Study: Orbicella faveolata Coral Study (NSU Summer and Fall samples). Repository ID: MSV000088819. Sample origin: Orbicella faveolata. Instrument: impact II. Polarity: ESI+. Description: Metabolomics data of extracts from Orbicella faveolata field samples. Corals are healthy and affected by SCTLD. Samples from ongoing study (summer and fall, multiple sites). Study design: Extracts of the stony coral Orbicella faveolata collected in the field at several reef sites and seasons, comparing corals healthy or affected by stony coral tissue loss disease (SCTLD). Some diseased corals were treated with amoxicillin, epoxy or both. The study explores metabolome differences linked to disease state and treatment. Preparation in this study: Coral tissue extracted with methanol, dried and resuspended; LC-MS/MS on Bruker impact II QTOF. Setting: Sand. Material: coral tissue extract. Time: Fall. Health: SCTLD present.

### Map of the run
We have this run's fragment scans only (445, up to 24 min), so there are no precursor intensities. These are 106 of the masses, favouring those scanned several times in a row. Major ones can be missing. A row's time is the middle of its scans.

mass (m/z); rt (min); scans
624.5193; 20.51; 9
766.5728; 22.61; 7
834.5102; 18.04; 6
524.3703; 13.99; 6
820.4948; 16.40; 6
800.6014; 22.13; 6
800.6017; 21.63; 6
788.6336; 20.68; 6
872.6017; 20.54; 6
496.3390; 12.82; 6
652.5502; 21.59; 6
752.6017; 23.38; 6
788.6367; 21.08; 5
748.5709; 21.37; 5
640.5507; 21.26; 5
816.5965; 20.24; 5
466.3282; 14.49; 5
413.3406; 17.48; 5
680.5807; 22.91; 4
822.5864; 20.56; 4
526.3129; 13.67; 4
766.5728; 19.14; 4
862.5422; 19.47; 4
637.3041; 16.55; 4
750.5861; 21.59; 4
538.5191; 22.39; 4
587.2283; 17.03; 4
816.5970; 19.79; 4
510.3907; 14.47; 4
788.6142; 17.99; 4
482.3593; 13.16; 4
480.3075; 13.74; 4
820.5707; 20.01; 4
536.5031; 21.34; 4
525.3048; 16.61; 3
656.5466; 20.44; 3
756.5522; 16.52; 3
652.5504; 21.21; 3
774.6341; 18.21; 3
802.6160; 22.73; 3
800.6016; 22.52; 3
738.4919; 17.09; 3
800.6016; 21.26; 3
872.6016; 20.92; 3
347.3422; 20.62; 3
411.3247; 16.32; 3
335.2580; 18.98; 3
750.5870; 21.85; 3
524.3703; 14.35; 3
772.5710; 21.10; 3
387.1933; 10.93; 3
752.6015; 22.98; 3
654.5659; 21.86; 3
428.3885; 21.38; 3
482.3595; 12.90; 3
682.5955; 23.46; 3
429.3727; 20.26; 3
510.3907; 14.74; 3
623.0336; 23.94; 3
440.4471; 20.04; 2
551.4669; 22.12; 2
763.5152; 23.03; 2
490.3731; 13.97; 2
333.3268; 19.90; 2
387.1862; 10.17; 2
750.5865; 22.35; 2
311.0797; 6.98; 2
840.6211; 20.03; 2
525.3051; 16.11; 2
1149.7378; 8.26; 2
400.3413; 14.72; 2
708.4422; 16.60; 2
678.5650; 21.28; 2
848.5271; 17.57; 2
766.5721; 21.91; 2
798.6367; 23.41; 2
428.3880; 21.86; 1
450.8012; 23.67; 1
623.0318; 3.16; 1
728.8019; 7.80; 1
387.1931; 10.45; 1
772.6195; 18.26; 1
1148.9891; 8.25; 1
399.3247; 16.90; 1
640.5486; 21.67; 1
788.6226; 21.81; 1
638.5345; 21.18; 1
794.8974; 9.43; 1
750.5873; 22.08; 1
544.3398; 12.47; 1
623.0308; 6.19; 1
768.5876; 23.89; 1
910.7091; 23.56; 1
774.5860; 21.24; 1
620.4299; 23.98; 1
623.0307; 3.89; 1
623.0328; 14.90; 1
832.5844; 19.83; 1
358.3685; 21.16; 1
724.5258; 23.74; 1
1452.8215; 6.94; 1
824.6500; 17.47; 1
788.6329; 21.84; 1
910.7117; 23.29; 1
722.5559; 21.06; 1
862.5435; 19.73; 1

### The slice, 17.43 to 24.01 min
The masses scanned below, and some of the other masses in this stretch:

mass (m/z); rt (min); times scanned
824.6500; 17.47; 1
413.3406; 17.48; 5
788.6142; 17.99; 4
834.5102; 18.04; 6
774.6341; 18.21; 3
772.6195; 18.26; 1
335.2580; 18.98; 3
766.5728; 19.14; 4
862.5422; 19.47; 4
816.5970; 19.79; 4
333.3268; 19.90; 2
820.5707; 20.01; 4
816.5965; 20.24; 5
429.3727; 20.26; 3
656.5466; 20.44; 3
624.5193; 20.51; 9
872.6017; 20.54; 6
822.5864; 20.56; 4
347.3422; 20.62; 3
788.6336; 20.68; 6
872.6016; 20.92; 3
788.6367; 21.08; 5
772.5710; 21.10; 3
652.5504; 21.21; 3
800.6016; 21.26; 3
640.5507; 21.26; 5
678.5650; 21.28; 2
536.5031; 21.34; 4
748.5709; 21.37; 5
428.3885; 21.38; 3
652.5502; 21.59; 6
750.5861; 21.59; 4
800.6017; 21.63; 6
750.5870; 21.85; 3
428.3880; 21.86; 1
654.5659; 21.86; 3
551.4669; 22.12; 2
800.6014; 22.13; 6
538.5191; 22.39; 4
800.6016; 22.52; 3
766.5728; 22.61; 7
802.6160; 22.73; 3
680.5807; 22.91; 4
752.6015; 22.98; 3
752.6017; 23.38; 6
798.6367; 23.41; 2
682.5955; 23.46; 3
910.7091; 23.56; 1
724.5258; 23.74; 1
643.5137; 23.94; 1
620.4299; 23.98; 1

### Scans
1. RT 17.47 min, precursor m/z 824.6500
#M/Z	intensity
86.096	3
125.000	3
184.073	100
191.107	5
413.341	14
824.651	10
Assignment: ether phosphatidylcholine; PC O-40:4; C48H90NO7P; [M+H]+.

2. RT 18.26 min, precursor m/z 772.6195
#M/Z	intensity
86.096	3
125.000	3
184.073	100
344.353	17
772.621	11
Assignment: C44H87NO7P+; most likely C44H86NO7P as [M+H]+. No structure assigned. Estimated probability 0.96. Class: Glycerophospholipids.

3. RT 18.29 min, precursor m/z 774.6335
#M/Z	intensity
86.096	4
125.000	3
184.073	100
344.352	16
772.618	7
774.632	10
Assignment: Lipid: PC O-36:1 (C44H88NO7P, [M+H]+).

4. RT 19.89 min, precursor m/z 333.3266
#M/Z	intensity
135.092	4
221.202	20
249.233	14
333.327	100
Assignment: Composition C22H41N2+; not identified further. Estimated probability 0.99.

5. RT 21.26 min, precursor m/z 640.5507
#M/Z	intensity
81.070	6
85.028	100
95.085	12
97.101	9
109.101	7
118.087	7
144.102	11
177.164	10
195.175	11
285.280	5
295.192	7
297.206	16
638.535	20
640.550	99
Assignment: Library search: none. Ranked ion formulas (unconfirmed): C38H74NO6+ 0.80. Low-mass fragments fit 144.102 C7H14NO2+, 118.087 C5H12NO2+, 97.101 C7H13+, 95.085 C7H11+, 85.028 C4H5O2+.

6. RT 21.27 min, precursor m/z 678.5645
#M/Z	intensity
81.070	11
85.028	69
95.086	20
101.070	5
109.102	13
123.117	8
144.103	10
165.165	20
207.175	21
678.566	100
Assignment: C41H76NO6+; most likely C41H76NO6 as [M]+. No structure assigned. This scan alone may not settle the call. Estimated probability 0.73.

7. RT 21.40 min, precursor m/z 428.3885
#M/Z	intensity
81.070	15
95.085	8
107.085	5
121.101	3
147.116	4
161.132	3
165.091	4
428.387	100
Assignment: Ion formula probably C29H50NO+. This scan alone may not settle the call. Estimated probability 0.90.

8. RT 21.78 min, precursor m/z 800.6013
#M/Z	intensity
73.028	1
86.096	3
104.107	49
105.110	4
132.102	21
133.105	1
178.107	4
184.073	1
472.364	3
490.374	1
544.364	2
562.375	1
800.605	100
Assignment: Ion formula probably C48H82NO8+.

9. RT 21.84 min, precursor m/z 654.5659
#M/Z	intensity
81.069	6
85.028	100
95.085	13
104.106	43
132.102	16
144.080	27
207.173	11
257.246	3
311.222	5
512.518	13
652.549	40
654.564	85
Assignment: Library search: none. Ranked ion formulas (unconfirmed): C39H76NO6+ 0.88. Low-mass fragments fit 144.080 C10H10N+, 104.106 C5H14NO+, 95.085 C7H11+, 85.028 C4H5O2+, 81.069 C6H9+. Commonly read as 104.106 (choline), though other structures fit.

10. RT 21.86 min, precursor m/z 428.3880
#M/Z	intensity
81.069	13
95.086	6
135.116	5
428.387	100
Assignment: Ion formula probably C29H50NO+. Estimated probability 0.61.

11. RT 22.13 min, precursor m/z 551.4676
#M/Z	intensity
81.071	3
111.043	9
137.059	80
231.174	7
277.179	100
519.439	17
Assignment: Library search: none. Ranked ion formulas (unconfirmed): C34H63O5+ 0.83. Losses from the precursor: CH4O to 519.439.

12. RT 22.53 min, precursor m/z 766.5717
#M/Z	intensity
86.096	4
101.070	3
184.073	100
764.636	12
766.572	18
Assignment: Composition C44H81NO7P+; not identified further. Estimated probability 0.92. Class: Glycerophospholipids.

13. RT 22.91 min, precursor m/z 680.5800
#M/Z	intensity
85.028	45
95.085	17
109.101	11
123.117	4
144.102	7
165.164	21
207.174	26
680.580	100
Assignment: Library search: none. Ranked ion formulas (unconfirmed): C41H78NO6+ 0.71. Low-mass fragments fit 165.164 C12H21+, 144.102 C7H14NO2+, 109.101 C8H13+, 95.085 C7H11+, 85.028 C4H5O2+.

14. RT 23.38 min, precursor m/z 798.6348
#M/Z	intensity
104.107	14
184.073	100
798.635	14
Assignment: Likely the lipid PC O-38:3 (C46H88NO7P, [M+H]+). Estimated probability 0.87.

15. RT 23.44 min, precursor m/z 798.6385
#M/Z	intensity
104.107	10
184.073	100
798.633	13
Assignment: Likely the lipid PC O-38:3 (C46H88NO7P, [M+H]+). Estimated probability 0.87.

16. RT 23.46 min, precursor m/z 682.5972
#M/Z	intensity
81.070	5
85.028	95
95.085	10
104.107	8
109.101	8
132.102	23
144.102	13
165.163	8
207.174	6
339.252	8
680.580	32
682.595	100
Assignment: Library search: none. Ranked ion formulas (unconfirmed): C41H80NO6+ 0.90. Low-mass fragments fit 165.163 C12H21+, 132.102 C6H14NO2+, 104.107 C5H14NO+, 95.085 C7H11+, 85.028 C4H5O2+.

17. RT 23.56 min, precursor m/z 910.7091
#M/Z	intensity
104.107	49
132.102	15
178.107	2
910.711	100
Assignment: Ion formula probably C56H96NO8+.

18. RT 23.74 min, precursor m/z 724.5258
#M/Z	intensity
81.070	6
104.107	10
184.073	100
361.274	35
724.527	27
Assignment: Ion formula probably C41H75NO7P+.

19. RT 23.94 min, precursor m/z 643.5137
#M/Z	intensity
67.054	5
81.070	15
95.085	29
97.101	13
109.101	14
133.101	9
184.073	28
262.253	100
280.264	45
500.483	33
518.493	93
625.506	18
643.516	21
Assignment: C36H72N2O5P+; most likely C36H71N2O5P as [M+H]+. No structure assigned. Estimated probability 0.72.
Chance of each structure for C36H71N2O5P [M+H]+: 35% CCCCCCCCCC=CCCC=CC(O)C(COP(=O)(O)CCN)NC(=O)CCCCCCCCCCCCCCC | 65% other

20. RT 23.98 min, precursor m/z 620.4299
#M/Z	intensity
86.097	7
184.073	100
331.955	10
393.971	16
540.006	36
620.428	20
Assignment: [M+H]+ of PC 24:1, C32H62NO8P (rule-based lipid annotation).

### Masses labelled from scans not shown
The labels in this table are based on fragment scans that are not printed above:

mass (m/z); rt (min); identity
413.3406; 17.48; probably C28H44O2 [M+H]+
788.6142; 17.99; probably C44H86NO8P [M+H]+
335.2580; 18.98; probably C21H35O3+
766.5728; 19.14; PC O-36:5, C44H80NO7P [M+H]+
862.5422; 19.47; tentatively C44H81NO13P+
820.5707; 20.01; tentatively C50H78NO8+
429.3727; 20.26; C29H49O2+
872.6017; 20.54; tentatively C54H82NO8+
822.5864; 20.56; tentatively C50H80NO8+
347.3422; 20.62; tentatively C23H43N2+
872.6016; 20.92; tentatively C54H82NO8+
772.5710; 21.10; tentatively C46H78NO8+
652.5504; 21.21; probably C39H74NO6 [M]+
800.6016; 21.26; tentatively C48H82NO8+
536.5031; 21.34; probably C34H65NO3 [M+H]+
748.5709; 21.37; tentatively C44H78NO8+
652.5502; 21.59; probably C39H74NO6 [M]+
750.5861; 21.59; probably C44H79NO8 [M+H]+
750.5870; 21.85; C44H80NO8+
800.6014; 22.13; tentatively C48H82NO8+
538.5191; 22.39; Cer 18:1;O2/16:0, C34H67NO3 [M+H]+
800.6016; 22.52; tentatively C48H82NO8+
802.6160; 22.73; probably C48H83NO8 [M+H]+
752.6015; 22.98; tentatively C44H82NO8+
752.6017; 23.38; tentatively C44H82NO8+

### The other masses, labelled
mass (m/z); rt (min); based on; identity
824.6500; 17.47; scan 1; PC O-40:4, C48H90NO7P [M+H]+
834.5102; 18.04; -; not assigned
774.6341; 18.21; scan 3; PC O-36:1, C44H88NO7P [M+H]+
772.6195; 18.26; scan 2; probably C44H86NO7P [M+H]+
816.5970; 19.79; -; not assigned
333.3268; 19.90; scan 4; C22H41N2+
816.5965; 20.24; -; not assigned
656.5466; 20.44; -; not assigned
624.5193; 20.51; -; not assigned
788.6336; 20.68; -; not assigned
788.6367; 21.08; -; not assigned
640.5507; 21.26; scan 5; not assigned
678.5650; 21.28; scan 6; probably C41H76NO6 [M]+
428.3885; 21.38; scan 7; tentatively C29H50NO+
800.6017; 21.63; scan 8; tentatively C48H82NO8+
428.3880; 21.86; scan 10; tentatively C29H50NO+
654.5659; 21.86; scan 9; not assigned
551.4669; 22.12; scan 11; not assigned
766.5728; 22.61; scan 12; C44H81NO7P+
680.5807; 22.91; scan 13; not assigned
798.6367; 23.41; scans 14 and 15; likely PC O-38:3, C46H88NO7P [M+H]+
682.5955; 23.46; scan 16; not assigned
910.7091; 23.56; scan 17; tentatively C56H96NO8+
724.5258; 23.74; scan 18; tentatively C41H75NO7P+
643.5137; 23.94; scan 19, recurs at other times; probably C36H71N2O5P [M+H]+ (perhaps background, or a peak's tail)
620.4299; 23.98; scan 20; PC 24:1, C32H62NO8P [M+H]+